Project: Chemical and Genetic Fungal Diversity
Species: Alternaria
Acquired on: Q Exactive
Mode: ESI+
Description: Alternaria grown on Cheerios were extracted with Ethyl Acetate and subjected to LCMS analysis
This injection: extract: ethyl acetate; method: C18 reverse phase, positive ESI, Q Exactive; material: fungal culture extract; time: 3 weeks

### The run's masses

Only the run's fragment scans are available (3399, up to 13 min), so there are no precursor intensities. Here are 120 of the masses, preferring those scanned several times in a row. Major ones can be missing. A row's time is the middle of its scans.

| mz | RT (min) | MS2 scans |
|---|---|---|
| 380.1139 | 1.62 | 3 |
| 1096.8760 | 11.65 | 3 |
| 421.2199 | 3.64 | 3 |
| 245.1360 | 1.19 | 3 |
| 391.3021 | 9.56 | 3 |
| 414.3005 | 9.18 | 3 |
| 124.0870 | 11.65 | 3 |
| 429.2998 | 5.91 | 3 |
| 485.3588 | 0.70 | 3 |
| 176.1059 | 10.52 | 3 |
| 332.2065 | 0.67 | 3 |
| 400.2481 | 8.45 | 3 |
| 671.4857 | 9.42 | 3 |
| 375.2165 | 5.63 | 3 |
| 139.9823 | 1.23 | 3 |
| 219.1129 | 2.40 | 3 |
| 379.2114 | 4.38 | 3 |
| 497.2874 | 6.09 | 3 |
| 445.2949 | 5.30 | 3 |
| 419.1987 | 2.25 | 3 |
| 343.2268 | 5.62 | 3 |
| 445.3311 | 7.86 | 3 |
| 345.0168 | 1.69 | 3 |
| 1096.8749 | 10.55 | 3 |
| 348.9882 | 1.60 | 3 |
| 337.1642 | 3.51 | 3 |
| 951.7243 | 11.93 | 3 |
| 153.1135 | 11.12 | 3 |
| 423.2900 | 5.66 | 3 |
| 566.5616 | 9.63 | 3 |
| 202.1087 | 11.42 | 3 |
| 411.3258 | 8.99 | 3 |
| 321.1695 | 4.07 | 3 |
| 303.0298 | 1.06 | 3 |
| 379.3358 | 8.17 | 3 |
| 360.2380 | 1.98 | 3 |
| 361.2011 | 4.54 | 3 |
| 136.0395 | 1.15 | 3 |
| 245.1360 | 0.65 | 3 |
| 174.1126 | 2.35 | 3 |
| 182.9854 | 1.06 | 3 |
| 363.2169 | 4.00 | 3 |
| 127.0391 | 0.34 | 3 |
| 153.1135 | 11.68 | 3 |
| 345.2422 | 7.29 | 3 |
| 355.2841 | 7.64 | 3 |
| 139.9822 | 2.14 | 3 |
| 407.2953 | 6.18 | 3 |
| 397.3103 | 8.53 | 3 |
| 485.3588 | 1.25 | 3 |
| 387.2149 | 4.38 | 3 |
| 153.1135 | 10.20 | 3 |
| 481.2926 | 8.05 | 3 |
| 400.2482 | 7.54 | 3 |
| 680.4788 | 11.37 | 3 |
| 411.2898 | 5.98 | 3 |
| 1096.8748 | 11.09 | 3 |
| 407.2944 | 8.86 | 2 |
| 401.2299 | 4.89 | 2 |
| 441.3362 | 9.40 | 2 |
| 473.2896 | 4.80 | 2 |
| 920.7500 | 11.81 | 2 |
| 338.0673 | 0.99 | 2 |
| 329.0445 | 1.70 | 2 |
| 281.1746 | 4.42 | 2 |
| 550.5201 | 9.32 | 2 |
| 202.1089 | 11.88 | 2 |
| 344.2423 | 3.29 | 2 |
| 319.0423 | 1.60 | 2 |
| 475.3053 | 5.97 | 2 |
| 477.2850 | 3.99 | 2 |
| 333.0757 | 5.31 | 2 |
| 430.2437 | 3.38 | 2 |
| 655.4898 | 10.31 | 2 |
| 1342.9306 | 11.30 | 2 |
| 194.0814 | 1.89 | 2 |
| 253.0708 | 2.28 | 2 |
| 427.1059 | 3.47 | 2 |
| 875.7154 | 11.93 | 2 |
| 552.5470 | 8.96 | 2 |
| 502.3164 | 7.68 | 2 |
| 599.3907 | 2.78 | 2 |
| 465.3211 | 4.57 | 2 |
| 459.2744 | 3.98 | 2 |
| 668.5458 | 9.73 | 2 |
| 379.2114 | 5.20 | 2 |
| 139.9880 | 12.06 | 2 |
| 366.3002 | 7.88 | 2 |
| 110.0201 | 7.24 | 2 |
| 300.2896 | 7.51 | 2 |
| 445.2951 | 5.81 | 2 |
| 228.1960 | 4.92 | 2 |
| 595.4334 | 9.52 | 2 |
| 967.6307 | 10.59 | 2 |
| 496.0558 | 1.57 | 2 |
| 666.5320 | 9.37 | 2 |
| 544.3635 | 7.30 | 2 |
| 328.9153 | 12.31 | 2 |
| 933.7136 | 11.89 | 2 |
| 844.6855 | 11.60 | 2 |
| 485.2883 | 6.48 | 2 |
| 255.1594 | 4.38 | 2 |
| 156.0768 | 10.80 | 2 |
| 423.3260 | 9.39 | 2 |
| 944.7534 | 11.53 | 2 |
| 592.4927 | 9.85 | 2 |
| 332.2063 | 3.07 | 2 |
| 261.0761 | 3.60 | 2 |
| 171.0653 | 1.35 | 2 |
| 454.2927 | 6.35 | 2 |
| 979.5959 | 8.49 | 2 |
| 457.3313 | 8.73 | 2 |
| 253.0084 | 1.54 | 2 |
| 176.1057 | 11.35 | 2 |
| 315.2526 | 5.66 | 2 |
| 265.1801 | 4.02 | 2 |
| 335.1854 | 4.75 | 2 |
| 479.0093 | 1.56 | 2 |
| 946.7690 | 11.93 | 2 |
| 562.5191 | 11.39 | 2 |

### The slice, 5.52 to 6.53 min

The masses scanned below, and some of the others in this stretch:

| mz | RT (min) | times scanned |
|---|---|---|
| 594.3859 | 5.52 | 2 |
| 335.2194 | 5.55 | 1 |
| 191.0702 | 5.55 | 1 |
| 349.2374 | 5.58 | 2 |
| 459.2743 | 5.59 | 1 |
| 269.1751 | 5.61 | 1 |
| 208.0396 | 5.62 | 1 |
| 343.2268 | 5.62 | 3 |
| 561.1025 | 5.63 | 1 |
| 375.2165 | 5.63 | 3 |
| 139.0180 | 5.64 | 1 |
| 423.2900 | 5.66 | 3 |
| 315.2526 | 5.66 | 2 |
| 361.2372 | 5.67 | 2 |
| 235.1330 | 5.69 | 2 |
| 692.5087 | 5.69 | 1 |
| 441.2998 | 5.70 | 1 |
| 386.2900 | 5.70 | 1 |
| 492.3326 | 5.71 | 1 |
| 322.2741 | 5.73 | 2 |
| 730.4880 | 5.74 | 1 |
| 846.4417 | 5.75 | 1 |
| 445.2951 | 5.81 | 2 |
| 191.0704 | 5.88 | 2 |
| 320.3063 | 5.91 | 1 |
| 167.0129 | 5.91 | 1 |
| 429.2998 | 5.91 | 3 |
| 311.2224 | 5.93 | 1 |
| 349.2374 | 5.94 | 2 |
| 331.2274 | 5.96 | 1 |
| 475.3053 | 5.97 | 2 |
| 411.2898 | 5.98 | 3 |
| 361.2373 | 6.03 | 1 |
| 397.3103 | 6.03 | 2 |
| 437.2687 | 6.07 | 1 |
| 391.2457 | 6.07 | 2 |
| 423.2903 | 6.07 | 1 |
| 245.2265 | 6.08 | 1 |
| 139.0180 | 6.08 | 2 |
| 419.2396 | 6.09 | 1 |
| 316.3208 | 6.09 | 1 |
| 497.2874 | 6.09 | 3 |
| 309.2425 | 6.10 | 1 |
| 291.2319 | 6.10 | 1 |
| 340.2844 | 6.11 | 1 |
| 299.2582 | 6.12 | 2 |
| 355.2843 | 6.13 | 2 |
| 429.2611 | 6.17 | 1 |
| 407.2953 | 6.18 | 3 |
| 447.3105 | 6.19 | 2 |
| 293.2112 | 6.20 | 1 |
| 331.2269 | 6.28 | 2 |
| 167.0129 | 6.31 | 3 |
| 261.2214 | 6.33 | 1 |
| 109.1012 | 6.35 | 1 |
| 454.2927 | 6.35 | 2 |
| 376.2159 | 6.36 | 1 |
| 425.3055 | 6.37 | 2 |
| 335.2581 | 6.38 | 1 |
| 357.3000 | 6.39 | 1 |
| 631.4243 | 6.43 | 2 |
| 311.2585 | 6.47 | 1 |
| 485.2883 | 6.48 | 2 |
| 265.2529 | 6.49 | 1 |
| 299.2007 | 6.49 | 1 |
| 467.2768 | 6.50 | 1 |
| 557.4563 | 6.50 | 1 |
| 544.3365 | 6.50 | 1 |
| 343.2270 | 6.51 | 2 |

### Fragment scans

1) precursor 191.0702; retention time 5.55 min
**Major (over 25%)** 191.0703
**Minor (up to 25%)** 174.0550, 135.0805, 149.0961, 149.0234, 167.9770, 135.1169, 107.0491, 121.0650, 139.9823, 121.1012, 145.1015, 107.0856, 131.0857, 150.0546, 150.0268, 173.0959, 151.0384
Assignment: Reads as calcium adduct ion (CaC5H15N2O3+).

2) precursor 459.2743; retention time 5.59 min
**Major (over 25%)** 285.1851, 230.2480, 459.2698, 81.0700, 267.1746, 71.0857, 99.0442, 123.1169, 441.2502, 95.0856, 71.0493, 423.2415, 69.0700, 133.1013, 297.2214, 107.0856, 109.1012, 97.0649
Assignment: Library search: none. No confident formula. Precursor loses C6H10O5 to 297.2214. Fragments with one fitting formula: 133.1013 C10H13+, 123.1169 C9H15+, 109.1012 C8H13+, 107.0856 C8H11+, 99.0442 C5H7O2+, 97.0649 C6H9O+, 95.0856 C7H11+, 81.0700 C6H9+, 71.0857 C5H11+, 71.0493 C4H7O+, 69.0700 C5H9+.

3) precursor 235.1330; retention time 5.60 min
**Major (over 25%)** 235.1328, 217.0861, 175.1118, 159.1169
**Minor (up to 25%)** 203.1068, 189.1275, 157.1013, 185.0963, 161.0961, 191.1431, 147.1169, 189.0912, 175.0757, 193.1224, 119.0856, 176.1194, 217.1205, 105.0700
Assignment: C14H19O3+; most likely C14H18O3 as [M+H]+. No structure assigned. Class: Pyrans.
Chance of each structure for C14H18O3 [M+H]+: Phomenin B, CC=C(C)C=C(C)c1cc(OC)c(C)c(=O)o1: 28%; CC=C(C)C=C(C)c1oc(=O)cc(OC)c1C: 14%; CCC=C(C)C=Cc1cc(OC)c(C)c(=O)o1: 4%; something else: 54%
Annotated peaks: m/z 235.1328 C14H19O3+ (precursor); m/z 203.1068 C13H15O2+ (CH4O lost); m/z 193.1224 C12H17O2+ (C2H2O lost); m/z 191.1431 C13H19O+ (CO2 lost); m/z 189.1275 C13H17O+ (CH2O2 lost); m/z 189.0912 C12H13O2+ (C2H6O lost); m/z 185.0963 C13H13O+; m/z 176.1194 C12H16O+•; m/z 175.1118 C12H15O+ (C2H4O2 lost); m/z 175.0757 C11H11O2+ (C3H8O lost); m/z 161.0961 C11H13O+ (C3H6O2 lost); m/z 159.1169 C12H15+ (C2H4O3 lost); m/z 157.1013 C12H13+ (C2H6O3 lost); m/z 147.1169 C11H15+ (C3H4O3 lost); m/z 119.0856 C9H11+; m/z 105.0700 C8H9+

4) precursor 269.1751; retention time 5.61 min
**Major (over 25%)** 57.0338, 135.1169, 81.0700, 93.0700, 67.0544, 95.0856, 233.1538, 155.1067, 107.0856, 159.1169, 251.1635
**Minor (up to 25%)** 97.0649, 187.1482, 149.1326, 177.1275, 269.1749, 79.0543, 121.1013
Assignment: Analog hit: FA 18:2;O3 | [M+H-H2O]+ | delta -42.0470 | -C3H6. That gives C15H25O4+. The link is tentative.
Annotated peaks: m/z 269.1749 C15H25O4+ (precursor); m/z 251.1635 C15H23O3+ (H2O lost); m/z 233.1538 C15H21O2+ (2 H2O lost); m/z 187.1482 C14H19+; m/z 177.1275 C12H17O+ (C3H8O3 lost); m/z 159.1169 C12H15+; m/z 149.1326 C11H17+; m/z 135.1169 C10H15+; m/z 107.0856 C8H11+; m/z 97.0649 C6H9O+; m/z 95.0856 C7H11+; m/z 93.0700 C7H9+; m/z 81.0700 C6H9+; m/z 79.0543 C6H7+; m/z 67.0544 C5H7+

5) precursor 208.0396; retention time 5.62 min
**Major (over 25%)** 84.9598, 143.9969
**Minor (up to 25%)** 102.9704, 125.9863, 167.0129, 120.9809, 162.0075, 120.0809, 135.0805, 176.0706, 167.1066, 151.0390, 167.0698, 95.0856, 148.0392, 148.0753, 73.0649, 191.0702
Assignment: Reads as calcium adduct ion (CaC7H10N3O2+).

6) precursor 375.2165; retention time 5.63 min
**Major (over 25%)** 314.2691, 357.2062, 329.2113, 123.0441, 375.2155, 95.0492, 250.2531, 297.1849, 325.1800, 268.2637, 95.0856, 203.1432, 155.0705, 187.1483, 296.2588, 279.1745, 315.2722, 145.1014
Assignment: C22H31O5+; most likely C22H30O5 as [M+H]+. No structure assigned. Class: Prenol lipids.
Annotated peaks: m/z 375.2155 C22H31O5+ (precursor); m/z 357.2062 C22H29O4+ (H2O lost); m/z 329.2113 C21H29O3+ (CH2O2 lost); m/z 325.1800 C21H25O3+; m/z 297.1849 C20H25O2+ (C2H6O3 lost); m/z 279.1745 C20H23O+; m/z 203.1432 C14H19O+; m/z 187.1483 C14H19+; m/z 155.0705 C8H11O3+; m/z 145.1014 C11H13+; m/z 123.0441 C7H7O2+; m/z 95.0856 C7H11+; m/z 95.0492 C6H7O+

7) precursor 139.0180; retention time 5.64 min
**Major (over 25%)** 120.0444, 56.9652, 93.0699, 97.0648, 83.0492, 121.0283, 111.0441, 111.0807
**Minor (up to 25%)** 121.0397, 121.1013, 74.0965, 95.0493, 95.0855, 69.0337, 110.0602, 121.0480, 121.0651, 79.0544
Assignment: Reads as calcium adduct ion (CaC4H7N2O+). This scan alone may not settle the call.

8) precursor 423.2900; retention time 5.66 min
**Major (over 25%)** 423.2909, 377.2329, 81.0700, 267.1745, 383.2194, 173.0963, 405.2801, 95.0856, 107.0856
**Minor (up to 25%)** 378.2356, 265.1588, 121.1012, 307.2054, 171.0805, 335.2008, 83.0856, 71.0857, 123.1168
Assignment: The ion is C28H39O3+. This scan alone may not settle the call.
Annotated peaks: m/z 423.2909 C28H39O3+ (precursor); m/z 405.2801 C28H37O2+ (H2O lost); m/z 335.2008 C23H27O2+ (C5H12O lost); m/z 307.2054 C22H27O+; m/z 267.1745 C19H23O+; m/z 265.1588 C19H21O+; m/z 173.0963 C12H13O+; m/z 171.0805 C12H11O+; m/z 123.1168 C9H15+; m/z 107.0856 C8H11+; m/z 95.0856 C7H11+; m/z 83.0856 C6H11+; m/z 81.0700 C6H9+; m/z 71.0857 C5H11+

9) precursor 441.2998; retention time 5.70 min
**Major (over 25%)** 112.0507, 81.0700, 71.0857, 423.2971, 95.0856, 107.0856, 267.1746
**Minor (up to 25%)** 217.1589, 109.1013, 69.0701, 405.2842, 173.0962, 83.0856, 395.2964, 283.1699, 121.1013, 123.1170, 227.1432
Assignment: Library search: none. No confident formula. Fragments with one fitting formula: 123.1170 C9H15+, 112.0507 C4H6N3O+, 109.1013 C8H13+, 107.0856 C8H11+, 95.0856 C7H11+, 83.0856 C6H11+, 81.0700 C6H9+, 71.0857 C5H11+, 69.0701 C5H9+.

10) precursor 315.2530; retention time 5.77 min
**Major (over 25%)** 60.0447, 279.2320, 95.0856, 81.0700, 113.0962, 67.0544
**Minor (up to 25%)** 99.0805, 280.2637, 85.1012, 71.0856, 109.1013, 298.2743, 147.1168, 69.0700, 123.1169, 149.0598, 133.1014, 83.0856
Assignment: The ion is C18H35O4+.
Annotated peaks: m/z 279.2320 C18H31O2+ (2 H2O lost); m/z 147.1168 C11H15+; m/z 133.1014 C10H13+; m/z 123.1169 C9H15+; m/z 113.0962 C7H13O+; m/z 109.1013 C8H13+; m/z 99.0805 C6H11O+; m/z 95.0856 C7H11+; m/z 85.1012 C6H13+; m/z 83.0856 C6H11+; m/z 81.0700 C6H9+; m/z 71.0856 C5H11+; m/z 69.0700 C5H9+; m/z 67.0544 C5H7+

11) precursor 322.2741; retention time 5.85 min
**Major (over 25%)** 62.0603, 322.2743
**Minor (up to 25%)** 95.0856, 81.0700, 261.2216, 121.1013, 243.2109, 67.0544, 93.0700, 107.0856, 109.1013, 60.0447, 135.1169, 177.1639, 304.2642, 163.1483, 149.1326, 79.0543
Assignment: Tentatively the lipid NAE 18:3 (C20H35NO2, [M+H]+).
Annotated peaks: m/z 322.2743 C20H36NO2+ (precursor); m/z 261.2216 C18H29O+ (C2H7NO lost); m/z 243.2109 C18H27+; m/z 177.1639 C13H21+; m/z 135.1169 C10H15+; m/z 109.1013 C8H13+; m/z 107.0856 C8H11+; m/z 95.0856 C7H11+; m/z 93.0700 C7H9+; m/z 81.0700 C6H9+; m/z 67.0544 C5H7+; m/z 62.0603 C2H8NO+; m/z 60.0447 C2H6NO+

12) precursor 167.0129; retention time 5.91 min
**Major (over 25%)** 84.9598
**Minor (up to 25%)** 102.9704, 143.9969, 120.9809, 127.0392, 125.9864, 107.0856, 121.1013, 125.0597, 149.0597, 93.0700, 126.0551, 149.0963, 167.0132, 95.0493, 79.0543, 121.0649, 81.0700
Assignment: Likely inorganic or metal-containing ion.

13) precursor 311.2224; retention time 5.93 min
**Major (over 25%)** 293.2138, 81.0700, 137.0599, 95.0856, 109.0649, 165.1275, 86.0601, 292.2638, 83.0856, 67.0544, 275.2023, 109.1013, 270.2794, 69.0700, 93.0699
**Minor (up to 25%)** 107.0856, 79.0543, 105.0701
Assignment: C18H31O4+; most likely C18H30O4 as [M+H]+. No structure assigned.
Annotated peaks: m/z 165.1275 C11H17O+; m/z 137.0599 C8H9O2+; m/z 109.1013 C8H13+; m/z 109.0649 C7H9O+; m/z 107.0856 C8H11+; m/z 105.0701 C8H9+; m/z 95.0856 C7H11+; m/z 93.0699 C7H9+; m/z 83.0856 C6H11+; m/z 81.0700 C6H9+; m/z 79.0543 C6H7+; m/z 69.0700 C5H9+; m/z 67.0544 C5H7+

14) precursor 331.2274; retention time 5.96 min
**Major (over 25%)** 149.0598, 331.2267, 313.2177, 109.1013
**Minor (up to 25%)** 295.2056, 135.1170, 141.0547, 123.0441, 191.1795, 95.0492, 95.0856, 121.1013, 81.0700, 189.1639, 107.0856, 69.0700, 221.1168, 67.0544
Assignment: C21H31O3+; most likely C21H30O3 as [M+H]+. No structure assigned. Class: Prenol lipids.
Annotated peaks: m/z 331.2267 C21H31O3+ (precursor); m/z 295.2056 C21H27O+ (2 H2O lost); m/z 221.1168 C13H17O3+; m/z 191.1795 C14H23+; m/z 189.1639 C14H21+; m/z 149.0598 C9H9O2+; m/z 141.0547 C7H9O3+; m/z 135.1170 C10H15+; m/z 123.0441 C7H7O2+; m/z 109.1013 C8H13+; m/z 107.0856 C8H11+; m/z 95.0856 C7H11+; m/z 95.0492 C6H7O+; m/z 81.0700 C6H9+; m/z 69.0700 C5H9+; m/z 67.0544 C5H7+

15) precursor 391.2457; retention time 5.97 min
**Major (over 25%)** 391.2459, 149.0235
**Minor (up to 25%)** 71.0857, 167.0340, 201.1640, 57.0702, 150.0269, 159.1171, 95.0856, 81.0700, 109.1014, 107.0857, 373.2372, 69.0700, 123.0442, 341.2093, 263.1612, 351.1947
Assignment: C21H36NaO5+; most likely C21H36O5 as [M+Na]+. No structure assigned. This scan alone may not settle the call.
Annotated peaks: m/z 391.2459 C21H36NaO5+ (precursor); m/z 201.1640 C15H21+; m/z 167.0340 C8H7O4+; m/z 149.0235 C8H5O3+; m/z 71.0857 C5H11+; m/z 57.0702 C4H9+

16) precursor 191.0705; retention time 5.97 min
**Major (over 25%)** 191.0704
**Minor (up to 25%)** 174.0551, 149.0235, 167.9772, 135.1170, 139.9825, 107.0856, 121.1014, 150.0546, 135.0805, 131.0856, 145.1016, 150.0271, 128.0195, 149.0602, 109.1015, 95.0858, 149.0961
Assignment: The ion is C11H11O3+. Possibly formed in the source.

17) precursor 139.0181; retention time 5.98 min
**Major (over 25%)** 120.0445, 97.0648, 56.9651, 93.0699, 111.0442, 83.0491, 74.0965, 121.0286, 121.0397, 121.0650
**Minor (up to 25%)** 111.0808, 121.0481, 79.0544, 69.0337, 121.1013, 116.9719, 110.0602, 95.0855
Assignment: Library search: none. No confident formula.

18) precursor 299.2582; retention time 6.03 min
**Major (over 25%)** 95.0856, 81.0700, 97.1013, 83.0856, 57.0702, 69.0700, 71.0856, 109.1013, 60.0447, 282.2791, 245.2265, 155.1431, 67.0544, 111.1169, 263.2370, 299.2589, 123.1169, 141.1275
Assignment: C18H35O3+; most likely C18H34O3 as [M+H]+. No structure assigned. Class: Fatty Acyls.
Chance of each structure for C18H34O3 [M+H]+: 9-Oxooctadecanoic acid, CCCCCCCCCC(=O)CCCCCCCC(=O)O: 46%; 10-Oxooctadecanoic acid, CCCCCCCCC(=O)CCCCCCCCC(=O)O: 5%; FA 18:1+1O, CCCCCCCCC1OC1CCCCCCCC(=O)O: 4%; something else: 45%
Annotated peaks: m/z 299.2589 C18H35O3+ (precursor); m/z 263.2370 C18H31O+ (2 H2O lost); m/z 245.2265 C18H29+ (3 H2O lost); m/z 155.1431 C10H19O+; m/z 141.1275 C9H17O+; m/z 123.1169 C9H15+; m/z 111.1169 C8H15+; m/z 109.1013 C8H13+; m/z 97.1013 C7H13+; m/z 95.0856 C7H11+; m/z 83.0856 C6H11+; m/z 81.0700 C6H9+; m/z 71.0856 C5H11+; m/z 69.0700 C5H9+; m/z 67.0544 C5H7+; m/z 57.0702 C4H9+

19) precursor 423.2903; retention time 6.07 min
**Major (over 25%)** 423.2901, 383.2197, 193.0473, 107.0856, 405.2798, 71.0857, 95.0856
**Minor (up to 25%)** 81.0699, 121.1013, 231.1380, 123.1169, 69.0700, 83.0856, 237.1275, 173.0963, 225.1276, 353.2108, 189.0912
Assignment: Ion formula probably C28H39O3+.
Annotated peaks: m/z 423.2901 C28H39O3+ (precursor); m/z 405.2798 C28H37O2+ (H2O lost); m/z 353.2108 C23H29O3+ (C5H10 lost); m/z 237.1275 C17H17O+; m/z 231.1380 C15H19O2+; m/z 225.1276 C16H17O+; m/z 189.0912 C12H13O2+; m/z 173.0963 C12H13O+; m/z 123.1169 C9H15+; m/z 107.0856 C8H11+; m/z 95.0856 C7H11+; m/z 83.0856 C6H11+; m/z 81.0699 C6H9+; m/z 71.0857 C5H11+; m/z 69.0700 C5H9+

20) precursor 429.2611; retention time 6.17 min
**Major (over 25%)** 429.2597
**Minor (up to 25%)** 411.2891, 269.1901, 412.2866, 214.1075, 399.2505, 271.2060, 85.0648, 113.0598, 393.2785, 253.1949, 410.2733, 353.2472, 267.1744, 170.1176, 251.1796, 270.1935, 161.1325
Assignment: C24H38NaO5+; most likely C24H38O5 as [M+Na]+. No structure assigned. Another ion of the same compound would help confirm this.
Annotated peaks: m/z 429.2597 C24H38NaO5+ (precursor); m/z 399.2505 C23H36NaO4+ (CH2O lost); m/z 353.2472 C24H33O2+; m/z 271.2060 C19H27O+; m/z 269.1901 C19H25O+; m/z 253.1949 C19H25+; m/z 161.1325 C12H17+; m/z 113.0598 C6H9O2+; m/z 85.0648 C5H9O+

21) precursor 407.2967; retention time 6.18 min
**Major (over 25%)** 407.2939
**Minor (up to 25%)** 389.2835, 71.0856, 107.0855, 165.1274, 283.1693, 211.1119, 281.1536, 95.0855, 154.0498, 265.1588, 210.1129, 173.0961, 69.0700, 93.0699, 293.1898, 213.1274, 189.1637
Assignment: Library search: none. No confident formula. Fragments with one fitting formula: 165.1274 C11H17O+, 154.0498 C7H8NO3+, 107.0855 C8H11+, 95.0855 C7H11+, 93.0699 C7H9+, 71.0856 C5H11+, 69.0700 C5H9+.

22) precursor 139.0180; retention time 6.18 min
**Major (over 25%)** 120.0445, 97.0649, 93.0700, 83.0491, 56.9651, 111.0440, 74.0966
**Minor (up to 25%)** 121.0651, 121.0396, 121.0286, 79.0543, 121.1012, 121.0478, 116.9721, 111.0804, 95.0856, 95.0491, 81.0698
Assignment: Reads as calcium adduct ion (CaC4H7N2O+). This scan alone may not settle the call.

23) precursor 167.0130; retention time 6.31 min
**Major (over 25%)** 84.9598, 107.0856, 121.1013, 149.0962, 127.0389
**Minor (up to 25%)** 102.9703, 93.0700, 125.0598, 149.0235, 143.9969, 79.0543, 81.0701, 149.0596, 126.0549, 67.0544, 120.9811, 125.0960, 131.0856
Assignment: Likely inorganic or metal-containing ion. This scan alone may not settle the call.

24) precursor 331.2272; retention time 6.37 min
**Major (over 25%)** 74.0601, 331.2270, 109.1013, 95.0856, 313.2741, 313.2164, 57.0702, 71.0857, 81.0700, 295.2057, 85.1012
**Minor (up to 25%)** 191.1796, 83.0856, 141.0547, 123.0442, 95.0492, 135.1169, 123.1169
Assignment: The ion is C21H31O3+. Class: Prenol lipids.
Annotated peaks: m/z 331.2270 C21H31O3+ (precursor); m/z 313.2164 C21H29O2+ (H2O lost); m/z 295.2057 C21H27O+ (2 H2O lost); m/z 191.1796 C14H23+; m/z 141.0547 C7H9O3+; m/z 135.1169 C10H15+; m/z 123.1169 C9H15+; m/z 123.0442 C7H7O2+; m/z 109.1013 C8H13+; m/z 95.0856 C7H11+; m/z 95.0492 C6H7O+; m/z 85.1012 C6H13+; m/z 83.0856 C6H11+; m/z 81.0700 C6H9+; m/z 71.0857 C5H11+; m/z 57.0702 C4H9+

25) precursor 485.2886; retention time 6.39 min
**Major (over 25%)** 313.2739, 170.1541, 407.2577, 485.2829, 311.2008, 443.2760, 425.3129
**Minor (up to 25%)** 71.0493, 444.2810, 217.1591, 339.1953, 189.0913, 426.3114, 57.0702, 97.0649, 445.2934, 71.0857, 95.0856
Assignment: Tentatively the lipid LPG 16:0 (C22H45O9P, [M+H]+).
Annotated peaks: m/z 485.2829 C22H46O9P+ (precursor); m/z 443.2760 C20H44O8P+ (C2H2O lost); m/z 313.2739 C19H37O3+; m/z 217.1591 C15H21O+; m/z 189.0913 C12H13O2+; m/z 97.0649 C6H9O+; m/z 95.0856 C7H11+; m/z 71.0857 C5H11+; m/z 71.0493 C4H7O+; m/z 57.0702 C4H9+

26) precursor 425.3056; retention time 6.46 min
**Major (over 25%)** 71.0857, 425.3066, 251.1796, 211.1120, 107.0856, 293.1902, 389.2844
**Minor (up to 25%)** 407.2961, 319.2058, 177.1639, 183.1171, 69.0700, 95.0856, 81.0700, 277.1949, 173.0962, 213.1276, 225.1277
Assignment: The ion is C28H41O3+. This scan alone may not settle the call.
Annotated peaks: m/z 425.3066 C28H41O3+ (precursor); m/z 389.2844 C28H37O+ (2 H2O lost); m/z 293.1902 C21H25O+; m/z 277.1949 C21H25+; m/z 251.1796 C19H23+; m/z 225.1277 C16H17O+; m/z 213.1276 C15H17O+; m/z 211.1120 C15H15O+; m/z 183.1171 C14H15+; m/z 177.1639 C13H21+; m/z 173.0962 C12H13O+; m/z 107.0856 C8H11+; m/z 95.0856 C7H11+; m/z 81.0700 C6H9+; m/z 71.0857 C5H11+; m/z 69.0700 C5H9+

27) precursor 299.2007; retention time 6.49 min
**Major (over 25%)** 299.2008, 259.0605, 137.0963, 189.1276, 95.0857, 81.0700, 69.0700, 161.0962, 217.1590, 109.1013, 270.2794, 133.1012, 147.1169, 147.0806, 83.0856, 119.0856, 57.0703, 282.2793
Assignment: The ion is C20H27O2+.
Annotated peaks: m/z 299.2008 C20H27O2+ (precursor); m/z 217.1590 C15H21O+ (C5H6O lost); m/z 189.1276 C13H17O+; m/z 161.0962 C11H13O+; m/z 147.1169 C11H15+; m/z 147.0806 C10H11O+; m/z 137.0963 C9H13O+; m/z 133.1012 C10H13+; m/z 119.0856 C9H11+; m/z 109.1013 C8H13+; m/z 95.0857 C7H11+; m/z 83.0856 C6H11+; m/z 81.0700 C6H9+; m/z 69.0700 C5H9+; m/z 57.0703 C4H9+

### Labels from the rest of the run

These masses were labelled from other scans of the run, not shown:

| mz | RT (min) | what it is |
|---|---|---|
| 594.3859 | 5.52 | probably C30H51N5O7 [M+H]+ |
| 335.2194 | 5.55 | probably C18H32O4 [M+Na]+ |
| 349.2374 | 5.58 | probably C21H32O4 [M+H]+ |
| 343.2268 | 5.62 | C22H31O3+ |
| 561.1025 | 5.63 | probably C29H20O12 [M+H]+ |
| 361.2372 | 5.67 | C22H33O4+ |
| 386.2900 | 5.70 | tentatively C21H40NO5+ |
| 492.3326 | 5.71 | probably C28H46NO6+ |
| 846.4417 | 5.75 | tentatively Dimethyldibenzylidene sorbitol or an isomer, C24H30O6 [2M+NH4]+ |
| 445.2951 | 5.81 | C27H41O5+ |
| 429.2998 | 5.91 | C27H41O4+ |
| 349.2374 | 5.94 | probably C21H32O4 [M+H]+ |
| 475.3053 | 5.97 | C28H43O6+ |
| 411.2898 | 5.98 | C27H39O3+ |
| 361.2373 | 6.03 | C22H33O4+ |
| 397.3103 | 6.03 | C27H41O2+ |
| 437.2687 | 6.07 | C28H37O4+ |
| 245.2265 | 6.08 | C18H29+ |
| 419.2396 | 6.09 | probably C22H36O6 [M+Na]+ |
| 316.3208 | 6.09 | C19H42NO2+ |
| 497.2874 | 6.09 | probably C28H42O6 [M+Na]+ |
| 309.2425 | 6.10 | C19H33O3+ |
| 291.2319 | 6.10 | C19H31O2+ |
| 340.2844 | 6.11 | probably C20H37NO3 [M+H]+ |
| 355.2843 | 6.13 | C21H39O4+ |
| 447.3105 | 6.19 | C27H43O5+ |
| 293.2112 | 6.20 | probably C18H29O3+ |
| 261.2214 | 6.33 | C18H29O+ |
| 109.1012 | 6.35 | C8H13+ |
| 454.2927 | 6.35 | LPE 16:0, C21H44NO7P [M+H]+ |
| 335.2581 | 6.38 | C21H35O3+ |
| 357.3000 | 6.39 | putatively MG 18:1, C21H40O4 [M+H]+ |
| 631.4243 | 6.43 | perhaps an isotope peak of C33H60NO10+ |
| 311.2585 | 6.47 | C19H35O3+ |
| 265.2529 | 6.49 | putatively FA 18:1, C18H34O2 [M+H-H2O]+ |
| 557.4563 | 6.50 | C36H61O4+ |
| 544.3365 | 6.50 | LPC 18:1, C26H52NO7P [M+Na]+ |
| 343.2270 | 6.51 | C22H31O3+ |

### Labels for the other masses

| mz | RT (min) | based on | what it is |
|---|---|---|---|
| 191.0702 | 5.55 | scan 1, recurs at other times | probably a calcium adduct ion (perhaps background, or a peak's tail) |
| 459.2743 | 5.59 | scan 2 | not assigned |
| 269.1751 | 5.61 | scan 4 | C15H25O4+ |
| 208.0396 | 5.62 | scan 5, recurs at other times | probably a calcium adduct ion (perhaps background, or a peak's tail) |
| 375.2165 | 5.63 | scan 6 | probably C22H30O5 [M+H]+ |
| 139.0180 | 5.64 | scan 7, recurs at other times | probably a calcium adduct ion (perhaps background, or a peak's tail) |
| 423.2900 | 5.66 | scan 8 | probably C28H39O3+ |
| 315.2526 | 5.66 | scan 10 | C18H35O4+ |
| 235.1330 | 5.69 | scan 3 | probably C14H18O3 [M+H]+ |
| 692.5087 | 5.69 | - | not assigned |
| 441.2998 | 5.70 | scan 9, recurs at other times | not assigned (perhaps background, or a peak's tail) |
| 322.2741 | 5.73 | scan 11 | tentatively NAE 18:3, C20H35NO2 [M+H]+ |
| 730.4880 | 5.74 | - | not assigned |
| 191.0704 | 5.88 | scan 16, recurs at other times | probably C11H11O3+ (perhaps background, or a peak's tail) |
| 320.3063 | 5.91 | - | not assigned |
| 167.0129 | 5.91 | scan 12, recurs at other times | probably an inorganic or metal-containing ion (perhaps background, or a peak's tail) |
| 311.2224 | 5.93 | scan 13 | probably C18H30O4 [M+H]+ |
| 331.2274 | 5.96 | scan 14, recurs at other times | probably C21H30O3 [M+H]+ (perhaps background, or a peak's tail) |
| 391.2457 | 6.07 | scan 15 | probably C21H36O5 [M+Na]+ |
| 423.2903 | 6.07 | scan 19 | tentatively C28H39O3+ |
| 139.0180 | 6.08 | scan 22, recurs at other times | probably a calcium adduct ion (perhaps background, or a peak's tail) |
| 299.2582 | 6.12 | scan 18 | probably C18H34O3 [M+H]+ |
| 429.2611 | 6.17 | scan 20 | probably C24H38O5 [M+Na]+ |
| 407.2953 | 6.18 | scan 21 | not assigned |
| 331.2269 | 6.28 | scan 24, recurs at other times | C21H31O3+ (perhaps background, or a peak's tail) |
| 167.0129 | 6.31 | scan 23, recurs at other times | probably an inorganic or metal-containing ion (perhaps background, or a peak's tail) |
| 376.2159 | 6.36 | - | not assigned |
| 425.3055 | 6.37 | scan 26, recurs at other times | probably C28H41O3+ (perhaps background, or a peak's tail) |
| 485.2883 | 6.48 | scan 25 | tentatively LPG 16:0, C22H45O9P [M+H]+ |
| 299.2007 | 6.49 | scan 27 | C20H27O2+ |
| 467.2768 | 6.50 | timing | probably [M+H-H2O]+ of the molecule that gives 485.2883 (tentatively LPG 16:0) |

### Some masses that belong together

- At 6.48 min, 2 masses probably come from one molecule, tentatively LPG 16:0 (C22H45O9P): 485.2883 [M+H]+ and 467.2768 [M+H-H2O]+.